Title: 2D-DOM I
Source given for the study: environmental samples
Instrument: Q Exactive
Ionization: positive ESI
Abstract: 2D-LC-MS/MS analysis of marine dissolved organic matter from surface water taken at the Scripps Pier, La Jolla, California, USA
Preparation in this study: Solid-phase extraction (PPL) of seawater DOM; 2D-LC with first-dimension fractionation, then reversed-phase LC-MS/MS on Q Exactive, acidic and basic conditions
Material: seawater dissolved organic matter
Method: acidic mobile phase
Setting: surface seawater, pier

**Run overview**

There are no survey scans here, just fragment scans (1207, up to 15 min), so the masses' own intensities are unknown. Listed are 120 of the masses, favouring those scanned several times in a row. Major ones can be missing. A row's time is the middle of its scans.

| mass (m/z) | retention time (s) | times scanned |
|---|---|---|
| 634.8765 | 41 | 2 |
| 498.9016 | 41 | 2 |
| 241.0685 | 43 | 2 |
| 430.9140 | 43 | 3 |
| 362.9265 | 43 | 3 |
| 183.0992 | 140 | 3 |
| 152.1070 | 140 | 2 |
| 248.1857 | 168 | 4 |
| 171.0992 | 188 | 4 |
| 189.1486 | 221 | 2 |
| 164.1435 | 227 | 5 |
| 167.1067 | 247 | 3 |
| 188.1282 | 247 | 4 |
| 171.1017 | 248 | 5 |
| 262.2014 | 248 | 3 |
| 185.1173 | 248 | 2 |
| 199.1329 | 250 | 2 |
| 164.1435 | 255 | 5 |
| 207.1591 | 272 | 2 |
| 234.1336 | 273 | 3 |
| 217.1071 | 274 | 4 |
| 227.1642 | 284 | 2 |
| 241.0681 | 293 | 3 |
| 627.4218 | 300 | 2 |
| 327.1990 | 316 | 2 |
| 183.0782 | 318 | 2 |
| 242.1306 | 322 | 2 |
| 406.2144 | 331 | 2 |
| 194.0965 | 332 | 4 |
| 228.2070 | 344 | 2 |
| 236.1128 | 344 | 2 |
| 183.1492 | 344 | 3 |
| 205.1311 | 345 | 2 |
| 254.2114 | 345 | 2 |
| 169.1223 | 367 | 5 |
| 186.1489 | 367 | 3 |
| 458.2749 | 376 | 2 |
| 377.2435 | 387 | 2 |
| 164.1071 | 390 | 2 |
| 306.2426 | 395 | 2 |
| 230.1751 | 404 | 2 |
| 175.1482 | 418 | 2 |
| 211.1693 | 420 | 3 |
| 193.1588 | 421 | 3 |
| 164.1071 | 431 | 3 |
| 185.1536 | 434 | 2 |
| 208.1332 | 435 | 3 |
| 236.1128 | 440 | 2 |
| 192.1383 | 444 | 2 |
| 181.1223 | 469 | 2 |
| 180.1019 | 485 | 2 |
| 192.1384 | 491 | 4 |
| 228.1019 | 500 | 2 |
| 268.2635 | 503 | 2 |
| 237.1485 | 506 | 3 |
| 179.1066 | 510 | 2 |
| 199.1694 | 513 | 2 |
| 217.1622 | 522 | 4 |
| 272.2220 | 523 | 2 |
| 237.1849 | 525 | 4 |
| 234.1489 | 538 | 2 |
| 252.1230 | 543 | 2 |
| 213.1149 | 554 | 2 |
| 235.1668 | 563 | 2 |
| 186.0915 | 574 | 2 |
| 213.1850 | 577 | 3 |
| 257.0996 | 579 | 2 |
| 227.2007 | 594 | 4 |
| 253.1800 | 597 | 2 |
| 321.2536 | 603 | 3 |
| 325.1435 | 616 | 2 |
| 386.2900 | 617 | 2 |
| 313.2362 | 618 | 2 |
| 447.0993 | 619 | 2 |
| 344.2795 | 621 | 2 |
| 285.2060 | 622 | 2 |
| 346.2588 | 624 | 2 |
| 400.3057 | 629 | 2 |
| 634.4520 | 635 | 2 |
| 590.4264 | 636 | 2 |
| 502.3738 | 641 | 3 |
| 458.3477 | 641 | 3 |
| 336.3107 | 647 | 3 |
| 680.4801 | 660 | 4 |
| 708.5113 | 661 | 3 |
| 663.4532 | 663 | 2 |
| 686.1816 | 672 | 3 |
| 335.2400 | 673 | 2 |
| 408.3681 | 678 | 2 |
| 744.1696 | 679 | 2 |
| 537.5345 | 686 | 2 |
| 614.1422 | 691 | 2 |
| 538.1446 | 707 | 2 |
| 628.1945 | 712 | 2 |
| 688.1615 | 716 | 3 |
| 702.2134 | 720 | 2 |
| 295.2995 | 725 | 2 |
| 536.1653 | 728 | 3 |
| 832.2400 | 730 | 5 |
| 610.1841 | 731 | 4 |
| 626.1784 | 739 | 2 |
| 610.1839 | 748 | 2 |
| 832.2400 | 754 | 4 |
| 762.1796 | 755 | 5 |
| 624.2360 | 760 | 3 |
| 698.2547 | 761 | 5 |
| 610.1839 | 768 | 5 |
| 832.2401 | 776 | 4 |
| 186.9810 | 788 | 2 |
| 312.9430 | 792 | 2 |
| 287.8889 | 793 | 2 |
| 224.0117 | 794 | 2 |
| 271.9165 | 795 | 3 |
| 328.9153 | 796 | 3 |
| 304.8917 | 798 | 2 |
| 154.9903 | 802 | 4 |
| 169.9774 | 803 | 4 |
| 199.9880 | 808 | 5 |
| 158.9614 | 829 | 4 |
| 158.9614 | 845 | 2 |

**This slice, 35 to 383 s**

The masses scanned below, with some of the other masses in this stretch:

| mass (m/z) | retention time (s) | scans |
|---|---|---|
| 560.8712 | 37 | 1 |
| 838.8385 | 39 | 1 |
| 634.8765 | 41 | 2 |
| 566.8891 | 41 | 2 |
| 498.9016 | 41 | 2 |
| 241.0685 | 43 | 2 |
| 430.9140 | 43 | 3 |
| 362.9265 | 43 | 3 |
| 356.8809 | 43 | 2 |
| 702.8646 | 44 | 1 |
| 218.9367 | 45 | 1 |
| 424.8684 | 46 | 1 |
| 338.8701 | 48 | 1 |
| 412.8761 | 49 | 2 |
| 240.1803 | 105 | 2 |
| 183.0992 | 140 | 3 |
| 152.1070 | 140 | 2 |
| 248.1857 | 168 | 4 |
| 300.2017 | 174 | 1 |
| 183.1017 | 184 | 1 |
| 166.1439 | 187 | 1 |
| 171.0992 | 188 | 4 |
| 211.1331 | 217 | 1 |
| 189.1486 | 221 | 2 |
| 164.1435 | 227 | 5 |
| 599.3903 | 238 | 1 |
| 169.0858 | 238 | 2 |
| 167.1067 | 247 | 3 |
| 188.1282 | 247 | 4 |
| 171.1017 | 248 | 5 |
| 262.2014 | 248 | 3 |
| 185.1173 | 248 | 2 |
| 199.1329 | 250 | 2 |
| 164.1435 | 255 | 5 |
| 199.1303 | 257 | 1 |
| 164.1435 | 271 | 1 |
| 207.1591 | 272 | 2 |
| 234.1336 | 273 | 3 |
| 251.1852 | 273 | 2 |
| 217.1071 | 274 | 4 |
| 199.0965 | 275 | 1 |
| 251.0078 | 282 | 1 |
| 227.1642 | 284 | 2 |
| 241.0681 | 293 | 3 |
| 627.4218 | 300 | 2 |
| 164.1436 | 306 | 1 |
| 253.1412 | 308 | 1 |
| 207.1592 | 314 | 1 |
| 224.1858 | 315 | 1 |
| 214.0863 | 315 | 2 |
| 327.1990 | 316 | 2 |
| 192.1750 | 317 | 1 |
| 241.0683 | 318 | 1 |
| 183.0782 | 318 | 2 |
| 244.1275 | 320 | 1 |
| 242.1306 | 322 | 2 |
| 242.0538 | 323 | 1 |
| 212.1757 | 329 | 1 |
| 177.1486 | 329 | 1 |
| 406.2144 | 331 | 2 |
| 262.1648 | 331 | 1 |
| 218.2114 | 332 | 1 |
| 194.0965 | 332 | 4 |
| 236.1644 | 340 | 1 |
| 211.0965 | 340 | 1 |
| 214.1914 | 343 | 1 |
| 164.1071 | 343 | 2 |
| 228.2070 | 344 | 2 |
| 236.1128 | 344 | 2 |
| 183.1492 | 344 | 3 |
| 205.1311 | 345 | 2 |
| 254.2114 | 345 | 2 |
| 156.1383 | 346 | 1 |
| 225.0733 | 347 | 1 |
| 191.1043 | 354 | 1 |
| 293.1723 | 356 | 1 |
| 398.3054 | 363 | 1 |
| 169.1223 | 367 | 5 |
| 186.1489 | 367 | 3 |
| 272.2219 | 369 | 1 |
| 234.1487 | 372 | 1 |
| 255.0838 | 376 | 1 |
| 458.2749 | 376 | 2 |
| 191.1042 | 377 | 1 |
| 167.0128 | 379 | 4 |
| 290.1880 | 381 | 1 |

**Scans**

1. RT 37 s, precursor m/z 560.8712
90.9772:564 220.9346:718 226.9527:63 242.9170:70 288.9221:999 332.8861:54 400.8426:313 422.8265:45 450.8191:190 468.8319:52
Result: Likely inorganic or metal-containing ion.

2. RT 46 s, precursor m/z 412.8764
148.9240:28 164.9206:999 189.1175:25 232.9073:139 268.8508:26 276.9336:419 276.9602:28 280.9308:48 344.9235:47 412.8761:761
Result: Likely inorganic or metal-containing ion.

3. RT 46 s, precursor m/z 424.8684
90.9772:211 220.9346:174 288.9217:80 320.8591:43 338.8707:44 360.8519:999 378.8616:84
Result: Likely inorganic or metal-containing ion.

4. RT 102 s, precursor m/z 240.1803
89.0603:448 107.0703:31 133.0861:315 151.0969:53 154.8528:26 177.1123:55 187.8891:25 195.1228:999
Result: [M+NH4]+ of C10H22O5, probably 3,6,9,12-Tetraoxatetradecan-1-ol, CCOCCOCCOCCOCCO. Class: Organooxygen compounds.
Assigned peaks:
89.0603 = C4H9O2+
151.0969 = C6H15O4+ (*OCCOCCOCCO)
177.1123 = C8H17O4+
195.1228 = C8H19O5+ (loss of C2H7N)
Ranked candidates for C10H22O5 [M+NH4]+:
3,6,9,12-Tetraoxatetradecan-1-ol, CCOCCOCCOCCOCCO 73%
other 27%

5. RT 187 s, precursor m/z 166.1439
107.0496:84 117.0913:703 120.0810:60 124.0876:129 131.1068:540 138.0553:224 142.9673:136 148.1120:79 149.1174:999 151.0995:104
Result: C7H20NO3+; most likely C7H16O3 as [M+NH4]+. No structure assigned.
Assigned peaks:
117.0913 = C6H13O2+
131.1068 = C7H15O2+ (loss of H2O + NH3)
149.1174 = C7H17O3+ (loss of NH3)
Ranked candidates for C7H16O3 [M+NH4]+:
3-(3-methoxypropoxy)propan-1-ol, COCCCOCCCO 6%
1-(2-methoxypropoxy)propan-2-ol, COC(C)COCC(C)O 4%
1-ethoxy-2-(2-methoxyethoxy)ethane, CCOCCOCCOC 3%
other 87%

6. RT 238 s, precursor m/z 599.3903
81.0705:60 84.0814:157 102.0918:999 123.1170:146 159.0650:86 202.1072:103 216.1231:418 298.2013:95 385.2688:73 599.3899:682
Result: Small ions: 123.1170 C9H15+, 102.0918 C5H12NO+, 84.0814 C5H10N+, 81.0705 C6H9+. Formula candidates: C31H55N2O9+, score 0.45.

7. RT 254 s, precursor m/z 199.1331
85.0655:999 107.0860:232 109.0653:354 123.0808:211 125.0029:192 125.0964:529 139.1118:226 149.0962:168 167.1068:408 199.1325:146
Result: C11H19O3+; most likely C11H18O3 as [M+H]+. No structure assigned.
Assigned peaks:
85.0655 = C5H9O+ (loss of C6H10O2)
107.0860 = C8H11+ (loss of C3H8O3)
109.0653 = C7H9O+ (loss of C4H10O2)
123.0808 = C8H11O+ (loss of C3H8O2)
125.0964 = C8H13O+ (loss of C3H6O2)
139.1118 = C9H15O+ (loss of C2H4O2)
149.0962 = C10H13O+
167.1068 = C10H15O2+ (loss of CH4O)
199.1325 = precursor

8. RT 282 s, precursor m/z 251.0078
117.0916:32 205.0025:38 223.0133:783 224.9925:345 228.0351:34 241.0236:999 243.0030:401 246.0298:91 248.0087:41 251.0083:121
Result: Likely metal adduct ion.

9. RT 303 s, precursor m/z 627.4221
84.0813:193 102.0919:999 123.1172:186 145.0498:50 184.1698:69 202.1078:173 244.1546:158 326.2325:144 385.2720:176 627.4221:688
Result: Formula candidates: C33H59N2O9+, score 0.62. Under C33H59N2O9+: assigned product ions: 385.2720 C20H37N2O5+, 326.2325 C18H32NO4+, 244.1546 C12H22NO4+, 202.1078 C9H16NO4+, 184.1698 C11H22NO+, 145.0498 C6H9O4+, 123.1172 C9H15+, 102.0919 C5H12NO+, 84.0813 C5H10N+.

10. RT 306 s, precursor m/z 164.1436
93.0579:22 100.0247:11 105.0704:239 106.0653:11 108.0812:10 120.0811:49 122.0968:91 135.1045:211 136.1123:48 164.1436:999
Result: Ion formula probably C11H18N+. This spectrum alone may not be enough to confirm it.
Assigned peaks:
105.0704 = C8H9+ (loss of C3H9N)
106.0653 = C7H8N+ (loss of C4H10)
120.0811 = C8H10N+ (loss of C3H8)
122.0968 = C8H12N+ (loss of C3H6)
135.1045 = C9H13N+•
136.1123 = C9H14N+ (loss of C2H4)
164.1436 = precursor
Ranked candidates for C11H17N [M+H]+:
N,N-diethyl-3-methylaniline, CCN(CC)c1cccc(C)c1 35%
N,N-diethyl-4-methylaniline, CCN(CC)c1ccc(C)cc1 3%
other 62%

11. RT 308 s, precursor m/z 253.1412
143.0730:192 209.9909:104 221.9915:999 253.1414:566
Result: Ion formula probably C12H22NaO4+. Another ion of the same compound would help confirm this. Much of the strong signal is not assigned to this ion.

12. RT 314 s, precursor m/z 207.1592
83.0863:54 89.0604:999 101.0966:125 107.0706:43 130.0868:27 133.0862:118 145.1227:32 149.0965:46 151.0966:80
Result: Composition C10H23O4+; not identified further. Class: Organooxygen compounds.
Assigned peaks:
83.0863 = C6H11+
89.0604 = C4H9O2+ (loss of C6H14O2)
101.0966 = C6H13O+ (loss of C4H10O3)
107.0706 = C4H11O3+ (loss of C6H12O)
133.0862 = C6H13O3+ (loss of C4H10O)
151.0966 = C6H15O4+ (loss of C4H8)

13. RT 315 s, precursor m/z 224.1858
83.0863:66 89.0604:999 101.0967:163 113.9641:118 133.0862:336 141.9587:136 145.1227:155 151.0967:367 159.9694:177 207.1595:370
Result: [M+NH4]+ of C10H22O4: Triethylene glycol monobutyl ether, CCCCOCCOCCOCCO. Class: Organooxygen compounds.
Assigned peaks:
83.0863 = C6H11+
89.0604 = C4H9O2+ (*CCOCCO)
101.0967 = C6H13O+ (*CCOCCCC)
145.1227 = C8H17O2+ (*CCOCCOCCCC)
151.0967 = C6H15O4+ (*OCCOCCOCCO)
207.1595 = C10H23O4+ (loss of NH3)
Ranked candidates for C10H22O4 [M+NH4]+:
Triethylene glycol monobutyl ether, CCCCOCCOCCOCCO 98%
other 2%

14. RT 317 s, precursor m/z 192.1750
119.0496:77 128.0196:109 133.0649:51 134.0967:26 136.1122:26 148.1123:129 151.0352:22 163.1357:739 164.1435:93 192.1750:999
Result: Composition C13H22N+; not identified further.
Assigned peaks:
148.1123 = C10H14N+ (loss of C3H8)
163.1357 = C11H17N+•
164.1435 = C11H18N+ (loss of C2H4)
192.1750 = precursor

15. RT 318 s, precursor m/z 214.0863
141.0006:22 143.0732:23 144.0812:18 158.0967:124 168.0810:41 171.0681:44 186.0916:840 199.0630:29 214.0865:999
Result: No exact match. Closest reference: 3-acetyl-2-methylquinoline-4-carboxylic acid, CC(=O)c1c(C)nc2ccccc2c1C(=O)O ([M+H]+ 230.0812), shifted by -15.9949 (-O). So [M+H]+ of C13H11NO2. Likely change: one oxygen fewer (a deoxy form). Treat the relationship as a lead only.
Assigned peaks:
144.0812 = C10H10N+ (loss of C3H2O2)
158.0967 = C11H12N+ (loss of C2O2)
168.0810 = C12H10N+ (loss of CH2O2)
186.0916 = C12H12NO+ (loss of CO)
214.0865 = precursor

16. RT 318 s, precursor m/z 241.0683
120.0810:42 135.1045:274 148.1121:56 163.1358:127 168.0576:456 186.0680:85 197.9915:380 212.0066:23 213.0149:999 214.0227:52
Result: Composition C9H14NaO6+; not identified further. A better scan would help confirm this. Much of the strong signal is not assigned to this ion.

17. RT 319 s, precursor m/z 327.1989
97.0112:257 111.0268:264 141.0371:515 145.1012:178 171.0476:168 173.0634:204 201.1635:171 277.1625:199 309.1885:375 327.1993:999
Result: Composition C18H31O3S+; not identified further.
Assigned peaks:
97.0112 = C5H5S+
111.0268 = C6H7S+
141.0371 = C7H9OS+ (loss of C11H22O2)
145.1012 = C11H13+
171.0476 = C8H11O2S+ (loss of C10H20O)
173.0634 = C8H13O2S+ (loss of C10H18O)
201.1635 = C15H21+
277.1625 = C17H25OS+
309.1885 = C18H29O2S+ (loss of H2O)
327.1993 = precursor

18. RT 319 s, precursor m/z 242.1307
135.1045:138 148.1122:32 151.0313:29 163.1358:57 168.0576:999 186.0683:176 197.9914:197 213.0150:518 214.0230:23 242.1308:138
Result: [M+H]+ of C13H20ClNO; best candidate, uncertain: threo-Dihydrobupropion, CC(NC(C)(C)C)C(O)c1cccc(Cl)c1. Class: Benzene and substituted derivatives.
Assigned peaks:
135.1045 = C9H13N+•
168.0576 = C9H11ClN+ (loss of C4H10O)
186.0683 = C9H13ClNO+ (loss of C4H8)
242.1308 = precursor
Ranked candidates for C13H20ClNO [M+H]+:
threo-Dihydrobupropion, CC(NC(C)(C)C)C(O)c1cccc(Cl)c1 53%
CC(NC(C)(C)C)C(O)c1ccccc1Cl (in silico) 4%
other 43%

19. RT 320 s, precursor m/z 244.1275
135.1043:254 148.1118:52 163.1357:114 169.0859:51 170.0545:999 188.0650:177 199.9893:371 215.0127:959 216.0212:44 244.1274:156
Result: Ion formula probably C13H21ClNO+. What was isolated is the M+2 isotope of that ion.

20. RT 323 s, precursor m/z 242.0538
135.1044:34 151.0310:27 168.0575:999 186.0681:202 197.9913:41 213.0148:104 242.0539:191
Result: Composition C11H17BrN+; not identified further. A better scan would help confirm this. Much of the strong signal is not assigned to this ion.

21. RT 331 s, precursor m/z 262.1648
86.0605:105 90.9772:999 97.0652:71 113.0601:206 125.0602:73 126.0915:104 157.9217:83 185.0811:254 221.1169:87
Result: Small ions: 126.0915 C7H12NO+, 113.0601 C6H9O2+, 97.0652 C6H9O+, 86.0605 C4H8NO+.

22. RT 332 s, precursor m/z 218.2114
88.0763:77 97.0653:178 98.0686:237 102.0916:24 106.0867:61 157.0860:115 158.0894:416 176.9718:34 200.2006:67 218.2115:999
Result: C12H28NO2+; most likely C12H24O2 as [M+NH4]+. No structure assigned.

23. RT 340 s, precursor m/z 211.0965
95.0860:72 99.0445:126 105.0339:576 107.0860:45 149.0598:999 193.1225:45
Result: [M+H]+ of C11H14O4, probably 2-(2-Hydroxyethoxy)ethyl benzoate, O=C(OCCOCCO)c1ccccc1. Class: Benzene and substituted derivatives.
Assigned peaks:
95.0860 = C7H11+ (loss of C4H4O4)
99.0445 = C5H7O2+ (loss of C6H8O2)
105.0339 = C7H5O+ benzoyl
107.0860 = C8H11+ (loss of C3H4O4)
149.0598 = C9H9O2+ (*CCOC(=O)c1ccccc1)
Ranked candidates for C11H14O4 [M+H]+:
2-(2-Hydroxyethoxy)ethyl benzoate, O=C(OCCOCCO)c1ccccc1 74%
other 26%

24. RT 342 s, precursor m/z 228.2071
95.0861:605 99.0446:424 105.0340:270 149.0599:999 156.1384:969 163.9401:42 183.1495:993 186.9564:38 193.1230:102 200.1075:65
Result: Ion formula probably C12H26N3O+. A better scan would help confirm this.
Assigned peaks:
95.0861 = C7H11+ (loss of C5H15N3O)
105.0340 = C7H5O+
156.1384 = C9H18NO+ (loss of C3H8N2)
183.1495 = C10H19N2O+ (loss of C2H7N)

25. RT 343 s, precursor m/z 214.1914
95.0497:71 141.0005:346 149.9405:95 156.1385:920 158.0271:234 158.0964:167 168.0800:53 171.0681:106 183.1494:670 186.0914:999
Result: Losses from the precursor: CH5N to 183.1494. Small ions: 156.1385 C9H18NO+.

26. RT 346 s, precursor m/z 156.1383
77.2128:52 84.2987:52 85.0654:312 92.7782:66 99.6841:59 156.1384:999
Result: Ion formula probably C9H18NO+. May be an in-source fragment.
Assigned peaks:
85.0654 = C5H9O+ (loss of C4H9N)
156.1384 = precursor

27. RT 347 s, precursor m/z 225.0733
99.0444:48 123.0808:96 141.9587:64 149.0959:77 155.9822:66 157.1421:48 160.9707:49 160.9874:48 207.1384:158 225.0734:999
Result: Ion formula probably C9H14NaO5+.

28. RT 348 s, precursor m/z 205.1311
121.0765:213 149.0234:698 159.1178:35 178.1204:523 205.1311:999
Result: Composition C10H18N2NaO+; not identified further. A better scan would help confirm this.
Assigned peaks:
121.0765 = C7H9N2+
178.1204 = C9H17NNaO+ (loss of HCN)
205.1311 = precursor

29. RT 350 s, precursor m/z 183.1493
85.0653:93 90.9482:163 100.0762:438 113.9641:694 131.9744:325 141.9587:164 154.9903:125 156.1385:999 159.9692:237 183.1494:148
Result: C10H19N2O+; most likely C10H18N2O as [M+H]+. No structure assigned. Much of the strong signal is not assigned to this ion.

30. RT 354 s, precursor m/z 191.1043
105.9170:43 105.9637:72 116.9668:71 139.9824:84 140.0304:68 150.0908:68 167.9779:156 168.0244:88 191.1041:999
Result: Composition C10H16NaO2+; not identified further. Another ion of the same compound would help confirm this.

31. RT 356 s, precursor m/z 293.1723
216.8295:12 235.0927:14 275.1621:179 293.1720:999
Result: Ion formula probably C15H26NaO4+. Class: Prenol lipids.
Assigned peaks:
275.1621 = C15H24NaO3+ (loss of H2O)
293.1720 = precursor
Ranked candidates for C15H26O4 [M+Na]+:
Xylariterpenoid F, CC(C)(O)C(O)CCC1(C)C2CC(=O)C(C)(O)C1C2 7%
5alpha,10alpha,11-Trihydroxyamorphan-3-one, CC1C(=O)CC2C(C1O)C(C(C)(C)O)CCC2(C)O 3%
other 90%

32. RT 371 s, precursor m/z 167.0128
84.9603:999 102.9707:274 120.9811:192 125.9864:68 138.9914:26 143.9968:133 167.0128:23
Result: Likely inorganic or metal-containing ion.

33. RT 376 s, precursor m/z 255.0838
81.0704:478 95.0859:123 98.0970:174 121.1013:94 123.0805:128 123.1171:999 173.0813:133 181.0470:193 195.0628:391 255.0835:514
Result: Ion formula probably C10H16NaO6+.
Assigned peaks:
81.0704 = C6H9+ (loss of C4H7NaO6)
95.0859 = C7H11+ (loss of C3H5NaO6)
123.0805 = C8H11O+ (loss of C2H5NaO5)
173.0813 = C8H13O4+ (loss of C2H3NaO2)
181.0470 = C7H10NaO4+ (loss of C3H6O2)
195.0628 = C8H12NaO4+ (loss of C2H4O2)
255.0835 = precursor

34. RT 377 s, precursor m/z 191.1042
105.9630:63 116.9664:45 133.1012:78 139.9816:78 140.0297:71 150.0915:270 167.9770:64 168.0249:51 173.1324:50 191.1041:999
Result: Ion formula probably C10H16NaO2+. A better scan would help confirm this.

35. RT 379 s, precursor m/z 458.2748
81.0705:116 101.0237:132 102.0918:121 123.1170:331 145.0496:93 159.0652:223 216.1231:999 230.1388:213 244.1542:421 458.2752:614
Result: [M+H]+ of C23H39NO8; best candidate, uncertain: CCCOC(=O)CCC(=O)OC1CC(C)(C)N(CCOC(=O)CCC(=O)OC)C(C)(C)C1. Class: Carboxylic acids and derivatives.
Assigned peaks:
81.0705 = C6H9+
101.0237 = C4H5O3+
102.0918 = C5H12NO+
123.1170 = C9H15+
145.0496 = C6H9O4+
159.0652 = C7H11O4+
216.1231 = C10H18NO4+
230.1388 = C11H20NO4+
244.1542 = C12H22NO4+
458.2752 = precursor
Ranked candidates for C23H39NO8 [M+H]+:
CCCOC(=O)CCC(=O)OC1CC(C)(C)N(CCOC(=O)CCC(=O)OC)C(C)(C)C1 63%
other 37%

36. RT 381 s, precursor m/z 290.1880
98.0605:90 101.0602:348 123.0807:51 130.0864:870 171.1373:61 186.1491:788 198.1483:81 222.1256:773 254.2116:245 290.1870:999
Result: Losses from the precursor: C5H8 to 222.1256. Small ions: 130.0864 C6H12NO2+, 123.0807 C8H11O+, 101.0602 C5H9O2+, 98.0605 C5H8NO+. Formula candidates: C14H29NO3P+, score 0.68. If right, neutral C14H28NO3P, [M+H]+.

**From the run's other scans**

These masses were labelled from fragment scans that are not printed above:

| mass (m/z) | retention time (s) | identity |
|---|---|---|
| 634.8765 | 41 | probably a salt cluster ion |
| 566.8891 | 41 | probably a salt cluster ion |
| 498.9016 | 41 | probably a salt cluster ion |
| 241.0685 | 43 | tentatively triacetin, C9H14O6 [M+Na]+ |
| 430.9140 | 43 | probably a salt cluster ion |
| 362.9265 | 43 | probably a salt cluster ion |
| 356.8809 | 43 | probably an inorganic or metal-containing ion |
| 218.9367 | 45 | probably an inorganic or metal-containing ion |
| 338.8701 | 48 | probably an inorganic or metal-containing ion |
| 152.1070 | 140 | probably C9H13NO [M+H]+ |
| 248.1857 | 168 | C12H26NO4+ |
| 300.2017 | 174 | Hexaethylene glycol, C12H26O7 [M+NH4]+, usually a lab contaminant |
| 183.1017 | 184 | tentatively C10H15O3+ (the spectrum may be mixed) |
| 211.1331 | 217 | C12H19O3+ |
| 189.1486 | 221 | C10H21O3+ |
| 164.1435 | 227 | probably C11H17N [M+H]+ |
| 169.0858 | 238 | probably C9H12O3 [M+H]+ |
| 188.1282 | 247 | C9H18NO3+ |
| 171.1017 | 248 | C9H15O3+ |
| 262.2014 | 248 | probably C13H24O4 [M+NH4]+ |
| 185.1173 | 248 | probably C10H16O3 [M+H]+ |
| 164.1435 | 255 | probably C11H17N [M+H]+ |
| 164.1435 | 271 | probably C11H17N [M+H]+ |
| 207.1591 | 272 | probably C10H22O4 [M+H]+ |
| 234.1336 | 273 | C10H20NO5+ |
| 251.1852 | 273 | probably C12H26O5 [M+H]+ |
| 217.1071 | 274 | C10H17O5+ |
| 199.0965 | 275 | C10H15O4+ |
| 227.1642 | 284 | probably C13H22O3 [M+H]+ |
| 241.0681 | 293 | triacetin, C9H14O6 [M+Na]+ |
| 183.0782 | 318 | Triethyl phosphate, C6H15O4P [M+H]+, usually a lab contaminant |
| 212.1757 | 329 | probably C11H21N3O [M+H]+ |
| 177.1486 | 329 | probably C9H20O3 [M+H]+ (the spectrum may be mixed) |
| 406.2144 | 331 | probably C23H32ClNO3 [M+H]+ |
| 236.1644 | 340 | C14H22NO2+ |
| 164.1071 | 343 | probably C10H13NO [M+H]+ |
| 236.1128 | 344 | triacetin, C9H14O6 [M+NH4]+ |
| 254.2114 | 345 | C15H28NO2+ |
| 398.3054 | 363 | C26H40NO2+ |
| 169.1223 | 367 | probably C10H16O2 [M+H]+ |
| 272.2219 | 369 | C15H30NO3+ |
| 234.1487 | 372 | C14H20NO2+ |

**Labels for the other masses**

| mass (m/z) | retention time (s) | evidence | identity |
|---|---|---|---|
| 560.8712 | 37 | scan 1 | probably an inorganic or metal-containing ion |
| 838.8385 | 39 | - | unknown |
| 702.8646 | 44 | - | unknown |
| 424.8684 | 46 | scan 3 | probably an inorganic or metal-containing ion |
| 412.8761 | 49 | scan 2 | probably an inorganic or metal-containing ion |
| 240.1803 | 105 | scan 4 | likely 3,6,9,12-Tetraoxatetradecan-1-ol, C10H22O5 [M+NH4]+, usually a lab contaminant |
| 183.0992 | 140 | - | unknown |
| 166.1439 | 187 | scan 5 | probably C7H16O3 [M+NH4]+ |
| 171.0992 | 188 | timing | probably [M+Na]+ of the molecule that gives 166.1439 (C7H16O3) |
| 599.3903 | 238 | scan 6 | unknown |
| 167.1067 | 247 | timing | probably [M+H-H2O]+ of the molecule that gives 185.1173 (C10H16O3) |
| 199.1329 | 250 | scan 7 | probably C11H18O3 [M+H]+ |
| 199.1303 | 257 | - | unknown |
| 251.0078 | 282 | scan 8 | probably a metal adduct ion |
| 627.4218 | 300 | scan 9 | unknown |
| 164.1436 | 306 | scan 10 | tentatively C11H18N+ |
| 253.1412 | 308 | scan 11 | tentatively C12H22NaO4+ (the spectrum may be mixed) |
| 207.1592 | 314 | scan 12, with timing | probably [M+H]+ of the molecule that gives 224.1858 (Triethylene glycol monobutyl ether), usually a lab contaminant |
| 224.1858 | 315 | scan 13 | Triethylene glycol monobutyl ether, C10H22O4 [M+NH4]+, usually a lab contaminant |
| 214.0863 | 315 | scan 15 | probably C13H11NO2 [M+H]+ |
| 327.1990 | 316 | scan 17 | C18H31O3S+ |
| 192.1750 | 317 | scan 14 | C13H22N+ |
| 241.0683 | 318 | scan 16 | probably C9H14NaO6+ (the spectrum may be mixed) |
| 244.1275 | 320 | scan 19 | perhaps an isotope peak of C13H21ClNO+ |
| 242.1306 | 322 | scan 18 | tentatively threo-Dihydrobupropion, C13H20ClNO [M+H]+ |
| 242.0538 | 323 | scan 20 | probably C11H17BrN+ (the spectrum may be mixed) |
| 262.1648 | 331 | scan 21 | unknown |
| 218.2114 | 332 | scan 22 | probably C12H24O2 [M+NH4]+ |
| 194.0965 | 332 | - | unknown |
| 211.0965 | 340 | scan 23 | likely 2-(2-Hydroxyethoxy)ethyl benzoate, C11H14O4 [M+H]+, usually a lab contaminant |
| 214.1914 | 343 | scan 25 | unknown |
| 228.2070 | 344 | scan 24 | tentatively C12H26N3O+ |
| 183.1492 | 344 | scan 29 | probably C10H18N2O [M+H]+ (the spectrum may be mixed) |
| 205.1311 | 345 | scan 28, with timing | probably [M+Na]+ of the molecule that gives 183.1492 (C10H18N2O) |
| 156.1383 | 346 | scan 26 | tentatively C9H18NO+ |
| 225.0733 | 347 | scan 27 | tentatively C9H14NaO5+ |
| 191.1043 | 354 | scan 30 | probably C10H16NaO2+ |
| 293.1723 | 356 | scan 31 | tentatively C15H26NaO4+ |
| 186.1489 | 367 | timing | probably [M+NH4]+ of the molecule that gives 169.1223 (C10H16O2) |
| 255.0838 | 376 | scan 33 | tentatively C10H16NaO6+ |
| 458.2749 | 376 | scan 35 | tentatively CCCOC(=O)CCC(=O)OC1CC(C)(C)N(CCOC(=O)CCC(=O)OC)C(C)(C)C1, C23H39NO8 [M+H]+, usually a lab contaminant |
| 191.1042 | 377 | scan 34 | tentatively C10H16NaO2+ |
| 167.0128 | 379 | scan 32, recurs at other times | probably an inorganic or metal-containing ion (perhaps background, or a peak's tail) |
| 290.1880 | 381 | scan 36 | unknown |

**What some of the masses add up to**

- At 187 s, 2 masses probably come from one molecule, C7H16O3: 166.1439 [M+NH4]+ and 171.0992 [M+Na]+.
- At 248 s, 2 masses probably come from one molecule, C10H16O3: 185.1173 [M+H]+ and 167.1067 [M+H-H2O]+.
- At 315 s, 2 masses probably come from one molecule, Triethylene glycol monobutyl ether (C10H22O4), usually a lab contaminant: 224.1858 [M+NH4]+ and 207.1592 [M+H]+.
- At 344 s, 2 masses probably come from one molecule, C10H18N2O: 183.1492 [M+H]+ and 205.1311 [M+Na]+.
- At 367 s, 2 masses probably come from one molecule, C10H16O2: 169.1223 [M+H]+ and 186.1489 [M+NH4]+.